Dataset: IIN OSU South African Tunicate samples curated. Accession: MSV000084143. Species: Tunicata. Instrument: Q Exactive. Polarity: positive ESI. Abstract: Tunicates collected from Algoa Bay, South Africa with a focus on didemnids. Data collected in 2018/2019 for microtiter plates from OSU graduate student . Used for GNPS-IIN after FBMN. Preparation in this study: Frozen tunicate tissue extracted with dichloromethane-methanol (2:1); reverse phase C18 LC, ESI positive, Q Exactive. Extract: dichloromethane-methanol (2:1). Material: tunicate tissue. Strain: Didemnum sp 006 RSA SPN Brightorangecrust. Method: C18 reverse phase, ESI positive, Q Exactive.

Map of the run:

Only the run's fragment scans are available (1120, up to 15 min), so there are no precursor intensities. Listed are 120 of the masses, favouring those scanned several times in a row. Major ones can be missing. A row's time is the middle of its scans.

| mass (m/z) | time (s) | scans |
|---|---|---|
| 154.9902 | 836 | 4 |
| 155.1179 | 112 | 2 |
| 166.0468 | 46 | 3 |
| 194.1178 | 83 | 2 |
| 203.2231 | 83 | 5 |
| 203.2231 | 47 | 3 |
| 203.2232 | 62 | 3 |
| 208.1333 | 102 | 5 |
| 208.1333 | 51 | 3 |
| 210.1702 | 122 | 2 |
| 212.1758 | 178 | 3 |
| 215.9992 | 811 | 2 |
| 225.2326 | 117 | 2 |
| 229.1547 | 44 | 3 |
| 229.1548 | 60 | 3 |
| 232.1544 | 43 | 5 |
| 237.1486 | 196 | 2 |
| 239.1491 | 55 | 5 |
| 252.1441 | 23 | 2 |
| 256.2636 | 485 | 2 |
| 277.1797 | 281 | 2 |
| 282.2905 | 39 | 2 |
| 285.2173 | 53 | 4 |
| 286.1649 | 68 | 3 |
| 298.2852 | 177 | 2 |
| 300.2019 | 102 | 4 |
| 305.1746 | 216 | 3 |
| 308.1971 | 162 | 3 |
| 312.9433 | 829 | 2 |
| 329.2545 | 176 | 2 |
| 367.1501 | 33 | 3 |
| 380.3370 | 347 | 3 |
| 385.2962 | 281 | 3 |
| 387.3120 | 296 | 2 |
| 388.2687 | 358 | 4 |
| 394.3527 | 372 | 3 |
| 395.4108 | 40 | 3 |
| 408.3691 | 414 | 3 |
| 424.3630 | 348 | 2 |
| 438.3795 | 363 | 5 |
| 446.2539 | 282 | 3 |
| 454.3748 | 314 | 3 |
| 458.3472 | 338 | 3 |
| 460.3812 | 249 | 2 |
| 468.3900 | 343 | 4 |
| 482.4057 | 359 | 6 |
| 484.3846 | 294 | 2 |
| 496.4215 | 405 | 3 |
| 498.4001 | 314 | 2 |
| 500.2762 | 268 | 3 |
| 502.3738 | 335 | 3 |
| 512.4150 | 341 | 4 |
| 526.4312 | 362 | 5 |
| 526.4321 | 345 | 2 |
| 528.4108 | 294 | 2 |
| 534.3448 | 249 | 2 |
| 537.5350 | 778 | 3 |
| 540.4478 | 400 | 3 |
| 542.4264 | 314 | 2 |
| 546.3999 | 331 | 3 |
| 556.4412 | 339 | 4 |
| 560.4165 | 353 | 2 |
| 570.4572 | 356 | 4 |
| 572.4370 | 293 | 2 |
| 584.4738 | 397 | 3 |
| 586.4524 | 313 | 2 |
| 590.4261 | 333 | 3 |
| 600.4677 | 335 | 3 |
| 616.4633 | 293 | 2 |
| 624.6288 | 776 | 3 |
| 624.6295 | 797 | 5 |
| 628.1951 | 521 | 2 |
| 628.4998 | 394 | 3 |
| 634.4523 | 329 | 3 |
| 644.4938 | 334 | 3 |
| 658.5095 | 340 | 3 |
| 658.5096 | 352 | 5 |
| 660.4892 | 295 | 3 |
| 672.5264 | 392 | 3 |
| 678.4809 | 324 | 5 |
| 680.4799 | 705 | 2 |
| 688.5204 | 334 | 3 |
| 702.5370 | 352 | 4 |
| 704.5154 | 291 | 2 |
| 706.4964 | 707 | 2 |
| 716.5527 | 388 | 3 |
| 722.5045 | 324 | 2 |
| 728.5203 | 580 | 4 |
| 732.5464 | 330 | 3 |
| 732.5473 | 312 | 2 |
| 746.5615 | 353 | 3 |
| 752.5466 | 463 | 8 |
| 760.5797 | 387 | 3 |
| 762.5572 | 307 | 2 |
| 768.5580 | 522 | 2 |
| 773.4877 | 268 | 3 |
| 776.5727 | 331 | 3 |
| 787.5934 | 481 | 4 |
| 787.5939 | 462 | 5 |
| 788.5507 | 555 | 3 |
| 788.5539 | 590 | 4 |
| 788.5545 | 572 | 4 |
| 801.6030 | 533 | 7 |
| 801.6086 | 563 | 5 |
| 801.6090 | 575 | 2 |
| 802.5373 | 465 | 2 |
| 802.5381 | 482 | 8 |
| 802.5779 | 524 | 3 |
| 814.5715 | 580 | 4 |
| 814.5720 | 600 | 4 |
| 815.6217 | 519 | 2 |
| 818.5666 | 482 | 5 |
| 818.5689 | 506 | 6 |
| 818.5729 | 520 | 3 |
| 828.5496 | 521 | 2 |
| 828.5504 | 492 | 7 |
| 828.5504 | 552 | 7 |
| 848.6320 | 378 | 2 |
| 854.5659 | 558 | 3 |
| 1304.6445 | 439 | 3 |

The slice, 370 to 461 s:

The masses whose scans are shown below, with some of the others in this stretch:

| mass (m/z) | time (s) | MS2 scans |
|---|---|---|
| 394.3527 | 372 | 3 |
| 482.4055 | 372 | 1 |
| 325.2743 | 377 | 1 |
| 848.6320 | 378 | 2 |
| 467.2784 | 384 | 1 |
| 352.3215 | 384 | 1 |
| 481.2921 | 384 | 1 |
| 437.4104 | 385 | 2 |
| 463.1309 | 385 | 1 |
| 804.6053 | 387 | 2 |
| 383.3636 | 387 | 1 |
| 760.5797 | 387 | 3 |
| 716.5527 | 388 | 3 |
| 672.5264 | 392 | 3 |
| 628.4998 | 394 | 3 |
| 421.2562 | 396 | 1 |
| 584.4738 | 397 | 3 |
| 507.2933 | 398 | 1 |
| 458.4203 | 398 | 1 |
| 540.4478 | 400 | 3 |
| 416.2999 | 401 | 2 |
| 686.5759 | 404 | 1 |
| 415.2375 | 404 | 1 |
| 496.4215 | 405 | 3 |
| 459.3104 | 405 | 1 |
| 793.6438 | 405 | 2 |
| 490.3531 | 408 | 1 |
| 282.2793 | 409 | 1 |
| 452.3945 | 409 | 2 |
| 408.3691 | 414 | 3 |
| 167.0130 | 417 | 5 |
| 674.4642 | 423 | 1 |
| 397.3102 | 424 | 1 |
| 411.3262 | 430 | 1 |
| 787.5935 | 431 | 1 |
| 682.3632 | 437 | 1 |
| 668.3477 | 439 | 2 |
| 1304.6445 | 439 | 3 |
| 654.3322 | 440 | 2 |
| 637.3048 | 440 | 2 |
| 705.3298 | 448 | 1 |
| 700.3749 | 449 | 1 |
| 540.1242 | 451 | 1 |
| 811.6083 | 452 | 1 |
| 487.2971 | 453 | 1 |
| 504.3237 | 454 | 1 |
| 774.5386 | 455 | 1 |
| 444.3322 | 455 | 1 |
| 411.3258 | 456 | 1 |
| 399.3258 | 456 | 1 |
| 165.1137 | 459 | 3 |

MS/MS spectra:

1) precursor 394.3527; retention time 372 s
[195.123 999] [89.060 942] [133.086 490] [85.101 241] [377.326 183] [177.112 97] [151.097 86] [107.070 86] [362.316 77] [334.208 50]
C21H48NO5+; most likely C21H44O5 as [M+NH4]+. No structure assigned. Estimated probability 0.96. Class: Organooxygen compounds.
Peak formulas, by exact mass:
85.101 C6H13+
107.070 C4H11O3+
151.097 C6H15O4+
195.123 C8H19O5+
377.326 C21H45O5+
Structure candidates for C21H44O5 [M+NH4]+, most likely first:
2-[2-[2-(2-tridecoxyethoxy)ethoxy]ethoxy]ethanol, CCCCCCCCCCCCCOCCOCCOCCOCCO (13%)
2-[2-[2-(2-tridecan-7-yloxyethoxy)ethoxy]ethoxy]ethanol, CCCCCCC(CCCCCC)OCCOCCOCCOCCO (6%)
CCCCCCCCCCCC(C)OCCOCCOCCOCCO (in silico) (4%)
something else (77%)

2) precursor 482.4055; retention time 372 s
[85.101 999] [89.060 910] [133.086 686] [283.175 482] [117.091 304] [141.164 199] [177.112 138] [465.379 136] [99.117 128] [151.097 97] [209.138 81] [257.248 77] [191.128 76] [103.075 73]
C25H56NO7+; most likely C25H52O7 as [M+NH4]+. No structure assigned. Estimated probability 0.94. Class: Organooxygen compounds.
Peak formulas, by exact mass:
85.101 C6H13+
99.117 C7H15+
103.075 C5H11O2+
117.091 C6H13O2+
141.164 C10H21+
151.097 C6H15O4+
191.128 C9H19O4+
209.138 C9H21O5+
257.248 C16H33O2+
283.175 C12H27O7+
465.379 C25H53O7+

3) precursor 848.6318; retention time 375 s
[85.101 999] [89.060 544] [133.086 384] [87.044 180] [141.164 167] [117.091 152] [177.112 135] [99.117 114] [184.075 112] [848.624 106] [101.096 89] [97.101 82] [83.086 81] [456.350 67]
C42H90NO15+; most likely C42H86O15 as [M+NH4]+. No structure assigned. Estimated probability 0.92. Class: Organooxygen compounds.
Peak formulas, by exact mass:
83.086 C6H11+
85.101 C6H13+
87.044 C4H7O2+
89.060 C4H9O2+
97.101 C7H13+
99.117 C7H15+
101.096 C6H13O+
117.091 C6H13O2+
133.086 C6H13O3+
141.164 C10H21+
177.112 C8H17O4+
848.624 precursor
Structure candidates for C42H86O15 [M+NH4]+, most likely first:
CCCCCCCCCCOCC(C)OCC(C)OCC(C)OCC(C)OCCOCCOCCOCCOCCOCCOCCOCCOCCOCCO (in silico) (22%)
something else (78%)

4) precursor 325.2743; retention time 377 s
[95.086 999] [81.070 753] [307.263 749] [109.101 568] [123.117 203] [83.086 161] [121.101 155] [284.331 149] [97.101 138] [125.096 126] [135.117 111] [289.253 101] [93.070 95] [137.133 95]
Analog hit: FA 20:2 | [M+H]+ | delta +15.9949 | +O. Ion C20H37O3+, neutral C20H36O3. Treat the relationship as a lead only.
Peak formulas, by exact mass:
81.070 C6H9+
83.086 C6H11+
93.070 C7H9+
95.086 C7H11+
97.101 C7H13+
109.101 C8H13+
121.101 C9H13+
123.117 C9H15+
125.096 C8H13O+
135.117 C10H15+
137.133 C10H17+
289.253 C20H33O+
307.263 C20H35O2+

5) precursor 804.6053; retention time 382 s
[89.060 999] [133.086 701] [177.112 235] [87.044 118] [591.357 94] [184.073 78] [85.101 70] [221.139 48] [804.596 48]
C40H86NO14+; most likely C40H82O14 as [M+NH4]+. No structure assigned. Estimated probability 0.92. Class: Organooxygen compounds.
Peak formulas, by exact mass:
85.101 C6H13+
87.044 C4H7O2+
89.060 C4H9O2+
133.086 C6H13O3+
177.112 C8H17O4+
221.139 C10H21O5+
591.357 C26H55O14+
804.596 precursor
Structure candidates for C40H82O14 [M+NH4]+, most likely first:
CCCCCCCCCCCCCCOCCOCCOCCOCCOCCOCCOCCOCCOCCOCCOCCOCCOCCO (49%)
something else (51%)

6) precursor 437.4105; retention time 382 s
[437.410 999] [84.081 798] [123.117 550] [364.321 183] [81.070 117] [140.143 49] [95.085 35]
C27H53N2O2+; most likely C27H52N2O2 as [M+H]+. No structure assigned. Estimated probability 0.87.
Peak formulas, by exact mass:
81.070 C6H9+
84.081 C5H10N+
95.085 C7H11+
123.117 C9H15+
140.143 C9H18N+
364.321 C23H42NO2+
437.410 precursor
Structure candidates for C27H52N2O2 [M+H]+, most likely first:
CCCCCCCCCCCCCCCCC(=O)C(=O)NC1CC(C)(C)NC(C)(C)C1 (in silico) (13%)
CCCCCCC(O)CC=CCCCCCCCC(=O)NC1CC(C)(C)NC(C)(C)C1 (in silico) (7%)
something else (80%)

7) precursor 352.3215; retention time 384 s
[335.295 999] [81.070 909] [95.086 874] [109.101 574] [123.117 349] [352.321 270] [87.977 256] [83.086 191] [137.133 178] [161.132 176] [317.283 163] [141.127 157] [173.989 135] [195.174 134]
Ion formula C22H42NO2+; adduct and structure open. Estimated probability 1.00.
Peak formulas, by exact mass:
81.070 C6H9+
83.086 C6H11+
95.086 C7H11+
109.101 C8H13+
123.117 C9H15+
137.133 C10H17+
141.127 C9H17O+
161.132 C12H17+
195.174 C13H23O+
317.283 C22H37O+
335.295 C22H39O2+
352.321 precursor

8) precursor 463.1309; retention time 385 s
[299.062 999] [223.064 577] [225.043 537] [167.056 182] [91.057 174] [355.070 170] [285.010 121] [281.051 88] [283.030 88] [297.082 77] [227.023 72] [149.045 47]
Reads as siloxane background ion. Estimated probability 0.92.

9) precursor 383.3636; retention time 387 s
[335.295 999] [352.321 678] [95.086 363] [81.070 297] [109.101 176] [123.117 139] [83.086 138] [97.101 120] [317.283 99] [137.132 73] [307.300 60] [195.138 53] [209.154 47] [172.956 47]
Neutral losses: CH5N to 352.321. Small ions: 137.132 C10H17+, 123.117 C9H15+, 109.101 C8H13+, 97.101 C7H13+, 95.086 C7H11+, 83.086 C6H11+, 81.070 C6H9+. Formula candidates: C23H47N2O2+, score 0.27.

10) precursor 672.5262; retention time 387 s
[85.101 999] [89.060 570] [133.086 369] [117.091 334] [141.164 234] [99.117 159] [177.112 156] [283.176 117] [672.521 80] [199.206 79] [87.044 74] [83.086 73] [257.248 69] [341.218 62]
C34H74NO11+; most likely C34H70O11 as [M+NH4]+. No structure assigned. Estimated probability 0.91. Class: Organooxygen compounds.
Peak formulas, by exact mass:
83.086 C6H11+
85.101 C6H13+
87.044 C4H7O2+
89.060 C4H9O2+
99.117 C7H15+
117.091 C6H13O2+
133.086 C6H13O3+
141.164 C10H21+
177.112 C8H17O4+
199.206 C13H27O+
257.248 C16H33O2+
283.176 C12H27O7+
341.218 C15H33O8+
672.521 precursor

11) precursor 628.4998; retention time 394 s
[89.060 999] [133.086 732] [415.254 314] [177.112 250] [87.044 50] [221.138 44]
C32H70NO10+; most likely C32H66O10 as [M+NH4]+. No structure assigned. Estimated probability 0.93. Class: Organooxygen compounds.
Peak formulas, by exact mass:
87.044 C4H7O2+
89.060 C4H9O2+
133.086 C6H13O3+
177.112 C8H17O4+
221.138 C10H21O5+
415.254 C18H39O10+
Structure candidates for C32H66O10 [M+NH4]+, most likely first:
CCCCCCCCCCCCCCOCCOCCOCCOCCOCCOCCOCCOCCOCCO (50%)
something else (50%)

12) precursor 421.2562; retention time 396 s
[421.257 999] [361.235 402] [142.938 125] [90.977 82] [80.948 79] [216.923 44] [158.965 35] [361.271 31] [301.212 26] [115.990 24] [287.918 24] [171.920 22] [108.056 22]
C22H38NaO6+; most likely C22H38O6 as [M+Na]+. No structure assigned. Estimated probability 0.97.
Peak formulas, by exact mass:
361.235 C20H34NaO4+
421.257 precursor
Structure candidates for C22H38O6 [M+Na]+, most likely first:
CC(=O)OC1CCC(CCCCCCC2CCC(OC(C)=O)C(O)C2)CC1O (11%)
CCCCCCCCCCCCC(OC(C)=O)C1(O)C(O)C=CC1OC(C)=O (6%)
something else (83%)

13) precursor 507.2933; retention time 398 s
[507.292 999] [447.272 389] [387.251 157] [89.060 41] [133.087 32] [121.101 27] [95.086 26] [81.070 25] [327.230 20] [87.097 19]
C26H44NaO8+; most likely C26H44O8 as [M+Na]+. No structure assigned. Estimated probability 0.99. Class: Prenol lipids.
Peak formulas, by exact mass:
81.070 C6H9+
89.060 C4H9O2+
95.086 C7H11+
121.101 C9H13+
133.087 C6H13O3+
327.230 C20H32NaO2+
447.272 C24H40NaO6+
507.292 precursor

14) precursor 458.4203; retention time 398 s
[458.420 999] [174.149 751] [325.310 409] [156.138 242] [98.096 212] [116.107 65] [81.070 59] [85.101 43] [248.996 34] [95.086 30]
C27H56NO4+; most likely C27H55NO4 as [M+H]+. No structure assigned. Estimated probability 0.93.
Peak formulas, by exact mass:
81.070 C6H9+
85.101 C6H13+
95.086 C7H11+
98.096 C6H12N+
116.107 C6H14NO+
156.138 C9H18NO+
174.149 C9H20NO2+
325.310 C21H41O2+
458.420 precursor
Structure candidates for C27H55NO4 [M+H]+, most likely first:
CCCCCCCCCCCCCCCCCC(=O)OC(C)CN(CC(C)O)CC(C)O (in silico) (10%)
something else (90%)

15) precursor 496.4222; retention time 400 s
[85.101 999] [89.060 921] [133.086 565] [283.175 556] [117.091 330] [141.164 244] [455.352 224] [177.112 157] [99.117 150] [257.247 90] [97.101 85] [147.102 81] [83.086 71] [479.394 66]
Tentatively 3,6,9,12,15,18-Hexaoxadotriacontan-1-ol, CCCCCCCCCCCCCCOCCOCCOCCOCCOCCOCCO or a related isomer (C26H54O7, [M+NH4]+). Estimated probability 0.55. Class: Organooxygen compounds.
Peak formulas, by exact mass:
83.086 C6H11+
85.101 C6H13+
97.101 C7H13+
99.117 C7H15+
117.091 C6H13O2+
141.164 C10H21+
147.102 C7H15O3+
257.247 C16H33O2+
283.175 C12H27O7+
479.394 C26H55O7+

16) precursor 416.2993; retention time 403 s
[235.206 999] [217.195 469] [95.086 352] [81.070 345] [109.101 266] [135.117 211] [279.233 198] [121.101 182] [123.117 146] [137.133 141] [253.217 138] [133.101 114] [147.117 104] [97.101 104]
Elutes with scan 12, and the two masses fit one molecule, C22H38O6, as [M+Na]+ there and [M+NH4]+ here. That would make the ion C22H42NO6+.
Peak formulas, by exact mass:
81.070 C6H9+
95.086 C7H11+
97.101 C7H13+
109.101 C8H13+
121.101 C9H13+
123.117 C9H15+
133.101 C10H13+
135.117 C10H15+
137.133 C10H17+
147.117 C11H15+
217.195 C16H25+
235.206 C16H27O+
253.217 C16H29O2+
279.233 C18H31O2+

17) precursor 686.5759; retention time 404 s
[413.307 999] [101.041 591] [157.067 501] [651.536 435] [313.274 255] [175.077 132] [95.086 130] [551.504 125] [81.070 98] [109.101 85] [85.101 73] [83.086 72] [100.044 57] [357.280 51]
Level 3: DG 16:0_24:6 | C43H72O5 | [M+NH4]+.
Peak formulas, by exact mass:
81.070 C6H9+
83.086 C6H11+
85.101 C6H13+
95.086 C7H11+
109.101 C8H13+
313.274 C19H37O3+
357.280 C24H37O2+
413.307 C27H41O3+
551.504 C35H67O4+
651.536 C43H71O4+

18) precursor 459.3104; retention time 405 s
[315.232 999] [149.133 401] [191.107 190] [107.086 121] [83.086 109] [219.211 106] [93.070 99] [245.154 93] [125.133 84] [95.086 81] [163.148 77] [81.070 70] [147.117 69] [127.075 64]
C28H43O5+; most likely C28H42O5 as [M+H]+. No structure assigned. Estimated probability 0.82.
Peak formulas, by exact mass:
81.070 C6H9+
83.086 C6H11+
93.070 C7H9+
95.086 C7H11+
107.086 C8H11+
125.133 C9H17+
127.075 C7H11O2+
147.117 C11H15+
149.133 C11H17+
163.148 C12H19+
191.107 C12H15O2+
219.211 C16H27+
245.154 C16H21O2+
315.232 C21H31O2+
Structure candidates for C28H42O5 [M+H]+, most likely first:
Chaxine B, CC(C)C(C)C=CC(C)C1CCC2C(=CC(=O)OC3(C)CCC(O)CC3=O)C(=O)CCC21C (19%)
something else (81%)

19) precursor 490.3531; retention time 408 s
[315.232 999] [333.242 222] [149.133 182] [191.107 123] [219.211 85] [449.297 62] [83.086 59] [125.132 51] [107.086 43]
Formula candidates: C29H48NO5+, score 0.83. Under C29H48NO5+: peaks explained: 333.242 C21H33O3+, 315.232 C21H31O2+, 219.211 C16H27+, 191.107 C12H15O2+, 149.133 C11H17+, 125.132 C9H17+, 107.086 C8H11+, 83.086 C6H11+.

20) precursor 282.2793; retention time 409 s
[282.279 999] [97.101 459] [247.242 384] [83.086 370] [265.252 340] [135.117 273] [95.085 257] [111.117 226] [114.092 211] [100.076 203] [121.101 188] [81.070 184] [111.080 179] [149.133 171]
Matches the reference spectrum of FA 18:1 amide: C18H35NO, ion [M+H]+.
Peak formulas, by exact mass:
81.070 C6H9+
83.086 C6H11+
95.085 C7H11+
97.101 C7H13+
100.076 C5H10NO+
111.080 C7H11O+
111.117 C8H15+
114.092 C6H12NO+
121.101 C9H13+
135.117 C10H15+
149.133 C11H17+
247.242 C18H31+
265.252 C18H33O+
282.279 precursor

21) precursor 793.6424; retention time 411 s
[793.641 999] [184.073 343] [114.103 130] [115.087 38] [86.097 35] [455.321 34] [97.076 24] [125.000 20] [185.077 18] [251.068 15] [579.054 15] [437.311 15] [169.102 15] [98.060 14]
Small ions: 115.087 C5H11N2O+, 97.076 C5H9N2+, 86.097 C5H12N+.

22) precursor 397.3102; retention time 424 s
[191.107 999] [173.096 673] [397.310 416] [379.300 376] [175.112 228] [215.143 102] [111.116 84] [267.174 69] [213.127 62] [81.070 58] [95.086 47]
C27H41O2+; most likely C27H40O2 as [M+H]+. No structure assigned. Estimated probability 0.86.
Peak formulas, by exact mass:
81.070 C6H9+
95.086 C7H11+
111.116 C8H15+
173.096 C12H13O+
175.112 C12H15O+
191.107 C12H15O2+
213.127 C15H17O+
215.143 C15H19O+
267.174 C19H23O+
379.300 C27H39O+
397.310 precursor
Structure candidates for C27H40O2 [M+H]+, most likely first:
CC(C)=CCCC(C)C1CCC2C3=C(CCC21C)C1(C)CCC(O)CC1=CC3=O (in silico) (13%)
something else (87%)

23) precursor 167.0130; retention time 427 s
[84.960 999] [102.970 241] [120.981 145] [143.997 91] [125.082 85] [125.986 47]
Reads as inorganic or metal-containing ion. Estimated probability 0.80.

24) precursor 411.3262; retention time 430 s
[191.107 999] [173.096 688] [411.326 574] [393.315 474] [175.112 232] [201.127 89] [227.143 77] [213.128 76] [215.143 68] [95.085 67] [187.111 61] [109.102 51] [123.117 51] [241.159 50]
Ion formula C28H43O2+; adduct and structure open. Estimated probability 1.00. Class: Steroids and steroid derivatives.
Peak formulas, by exact mass:
95.085 C7H11+
109.102 C8H13+
123.117 C9H15+
173.096 C12H13O+
175.112 C12H15O+
187.111 C13H15O+
191.107 C12H15O2+
201.127 C14H17O+
213.128 C15H17O+
215.143 C15H19O+
227.143 C16H19O+
241.159 C17H21O+
393.315 C28H41O+
411.326 precursor

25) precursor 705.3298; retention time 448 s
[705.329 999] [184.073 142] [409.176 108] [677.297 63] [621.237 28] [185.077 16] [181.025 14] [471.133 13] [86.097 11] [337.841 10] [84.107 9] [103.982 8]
Neutral losses: C2H4 to 677.297. Small ions: 86.097 C5H12N+.

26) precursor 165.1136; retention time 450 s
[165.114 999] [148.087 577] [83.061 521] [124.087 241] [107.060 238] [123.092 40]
Ion formula C8H13N4+; adduct and structure open. Estimated probability 1.00.
Peak formulas, by exact mass:
83.061 C4H7N2+
107.060 C6H7N2+
123.092 C7H11N2+
124.087 C6H10N3+
148.087 C8H10N3+
165.114 precursor

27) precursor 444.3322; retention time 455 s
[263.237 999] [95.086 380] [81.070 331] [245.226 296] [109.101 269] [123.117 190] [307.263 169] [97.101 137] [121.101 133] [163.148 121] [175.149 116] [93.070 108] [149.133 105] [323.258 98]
C24H46NO6+; most likely C24H42O6 as [M+NH4]+. No structure assigned. Estimated probability 0.98. Class: Fatty Acyls.
Peak formulas, by exact mass:
81.070 C6H9+
93.070 C7H9+
95.086 C7H11+
97.101 C7H13+
109.101 C8H13+
121.101 C9H13+
123.117 C9H15+
149.133 C11H17+
163.148 C12H19+
175.149 C13H19+
263.237 C18H31O+
307.263 C20H35O2+
323.258 C20H35O3+

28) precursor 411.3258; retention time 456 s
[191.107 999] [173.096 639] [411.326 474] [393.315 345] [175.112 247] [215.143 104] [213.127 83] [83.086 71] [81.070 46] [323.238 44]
Ion formula C28H43O2+; adduct and structure open. Estimated probability 1.00.
Peak formulas, by exact mass:
81.070 C6H9+
83.086 C6H11+
173.096 C12H13O+
175.112 C12H15O+
191.107 C12H15O2+
213.127 C15H17O+
215.143 C15H19O+
323.238 C23H31O+
393.315 C28H41O+
411.326 precursor

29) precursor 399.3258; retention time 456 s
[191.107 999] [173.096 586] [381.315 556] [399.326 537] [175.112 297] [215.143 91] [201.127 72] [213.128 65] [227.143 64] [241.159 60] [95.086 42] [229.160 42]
C27H43O2+; most likely C27H42O2 as [M+H]+. No structure assigned. Estimated probability 0.91. Class: Steroids and steroid derivatives.
Peak formulas, by exact mass:
95.086 C7H11+
173.096 C12H13O+
175.112 C12H15O+
191.107 C12H15O2+
201.127 C14H17O+
213.128 C15H17O+
215.143 C15H19O+
227.143 C16H19O+
229.160 C16H21O+
241.159 C17H21O+
381.315 C27H41O+
399.326 precursor
Structure candidates for C27H42O2 [M+H]+, most likely first:
CC(C)CCCC(C)C1CCC2C3=C(CCC21C)C1(C)CCC(O)CC1=CC3=O (44%)
CC1=C(C=CC2=CCCC3(C)C2CCC3C(C)CCCC(C)C)CC(O)CC1=O (6%)
something else (50%)

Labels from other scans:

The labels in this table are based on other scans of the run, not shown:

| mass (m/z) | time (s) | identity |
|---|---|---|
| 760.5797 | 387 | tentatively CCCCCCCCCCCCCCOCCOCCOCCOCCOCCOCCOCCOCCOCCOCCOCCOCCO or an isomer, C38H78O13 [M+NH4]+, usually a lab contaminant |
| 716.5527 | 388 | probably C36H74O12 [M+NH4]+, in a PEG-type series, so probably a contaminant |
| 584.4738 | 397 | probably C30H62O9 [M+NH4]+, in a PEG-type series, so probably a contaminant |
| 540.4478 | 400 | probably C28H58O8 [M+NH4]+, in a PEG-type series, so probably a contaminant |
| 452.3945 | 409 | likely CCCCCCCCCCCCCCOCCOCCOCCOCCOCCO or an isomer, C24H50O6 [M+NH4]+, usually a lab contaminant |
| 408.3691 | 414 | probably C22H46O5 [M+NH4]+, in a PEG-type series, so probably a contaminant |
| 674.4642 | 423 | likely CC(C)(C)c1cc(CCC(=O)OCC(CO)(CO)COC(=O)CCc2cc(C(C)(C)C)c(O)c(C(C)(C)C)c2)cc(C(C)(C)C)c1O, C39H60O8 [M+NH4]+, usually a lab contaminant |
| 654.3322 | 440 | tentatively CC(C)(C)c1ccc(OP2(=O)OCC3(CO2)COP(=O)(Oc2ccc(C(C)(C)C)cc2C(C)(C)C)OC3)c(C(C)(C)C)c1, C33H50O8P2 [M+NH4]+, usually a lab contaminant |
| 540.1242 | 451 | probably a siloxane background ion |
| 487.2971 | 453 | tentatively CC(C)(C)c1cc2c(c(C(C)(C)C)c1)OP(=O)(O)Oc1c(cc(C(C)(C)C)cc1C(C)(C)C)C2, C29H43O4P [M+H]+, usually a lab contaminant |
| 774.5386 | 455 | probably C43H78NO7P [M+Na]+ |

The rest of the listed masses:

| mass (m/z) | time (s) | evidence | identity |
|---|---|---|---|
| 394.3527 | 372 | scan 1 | probably C21H44O5 [M+NH4]+, in a PEG-type series, so probably a contaminant |
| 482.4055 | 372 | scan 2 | probably C25H52O7 [M+NH4]+, in a PEG-type series, so probably a contaminant |
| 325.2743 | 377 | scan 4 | probably C20H36O3 [M+H]+ |
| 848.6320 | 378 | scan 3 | probably C42H86O15 [M+NH4]+, in a PEG-type series, so probably a contaminant |
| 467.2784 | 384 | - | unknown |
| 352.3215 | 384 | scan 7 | C22H42NO2+ |
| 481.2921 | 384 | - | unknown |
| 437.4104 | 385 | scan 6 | probably C27H52N2O2 [M+H]+ |
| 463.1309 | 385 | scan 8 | probably a siloxane background ion |
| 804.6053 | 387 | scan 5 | probably C40H82O14 [M+NH4]+, in a PEG-type series, so probably a contaminant |
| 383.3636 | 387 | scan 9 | unknown |
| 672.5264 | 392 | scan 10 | probably C34H70O11 [M+NH4]+, in a PEG-type series, so probably a contaminant |
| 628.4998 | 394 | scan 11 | probably C32H66O10 [M+NH4]+, in a PEG-type series, so probably a contaminant |
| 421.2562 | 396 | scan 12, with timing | probably [M+Na]+ of the molecule that gives 416.2999 (C22H38O6) |
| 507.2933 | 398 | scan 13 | probably C26H44O8 [M+Na]+ |
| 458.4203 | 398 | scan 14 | probably C27H55NO4 [M+H]+ |
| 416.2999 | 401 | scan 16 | probably C22H38O6 [M+NH4]+ |
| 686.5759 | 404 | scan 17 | DG 16:0_24:6, C43H72O5 [M+NH4]+ |
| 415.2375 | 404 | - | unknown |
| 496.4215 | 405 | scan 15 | tentatively 3,6,9,12,15,18-Hexaoxadotriacontan-1-ol or an isomer, C26H54O7 [M+NH4]+, usually a lab contaminant |
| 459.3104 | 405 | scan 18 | probably C28H42O5 [M+H]+ |
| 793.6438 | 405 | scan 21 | unknown |
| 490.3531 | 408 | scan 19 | unknown |
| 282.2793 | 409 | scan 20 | putatively FA 18:1 amide, C18H35NO [M+H]+, usually a lab contaminant |
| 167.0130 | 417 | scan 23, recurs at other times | probably an inorganic or metal-containing ion (perhaps background, or a peak's tail) |
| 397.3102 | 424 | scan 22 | probably C27H40O2 [M+H]+ |
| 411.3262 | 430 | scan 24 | C28H43O2+ |
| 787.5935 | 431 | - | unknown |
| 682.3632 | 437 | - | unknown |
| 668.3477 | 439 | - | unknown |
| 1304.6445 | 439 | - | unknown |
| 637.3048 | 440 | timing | probably [M+H]+ of the molecule that gives 654.3322 (C33H50O8P2), usually a lab contaminant |
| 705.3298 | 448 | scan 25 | unknown |
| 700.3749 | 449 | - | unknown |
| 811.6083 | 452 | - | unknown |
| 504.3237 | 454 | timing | probably [M+NH4]+ of the molecule that gives 487.2971 (C29H43O4P), usually a lab contaminant |
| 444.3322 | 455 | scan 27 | probably C24H42O6 [M+NH4]+ |
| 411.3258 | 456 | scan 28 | C28H43O2+ |
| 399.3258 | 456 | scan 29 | probably C27H42O2 [M+H]+ |
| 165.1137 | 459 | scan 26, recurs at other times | C8H13N4+ (perhaps background, or a peak's tail) |

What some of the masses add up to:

- At 401 s, 2 masses probably come from one molecule, C22H38O6: 416.2999 [M+NH4]+ and 421.2562 [M+Na]+.
- At 440 s, 2 masses probably come from one molecule, tentatively CC(C)(C)c1ccc(OP2(=O)OCC3(CO2)COP(=O)(Oc2ccc(C(C)(C)C)cc2C(C)(C)C)OC3)c(C(C)(C)C)c1 (C33H50O8P2), usually a lab contaminant: 654.3322 [M+NH4]+ and 637.3048 [M+H]+.
- At 453 s, 2 masses probably come from one molecule, tentatively CC(C)(C)c1cc2c(c(C(C)(C)C)c1)OP(=O)(O)Oc1c(cc(C(C)(C)C)cc1C(C)(C)C)C2 (C29H43O4P), usually a lab contaminant: 487.2971 [M+H]+ and 504.3237 [M+NH4]+.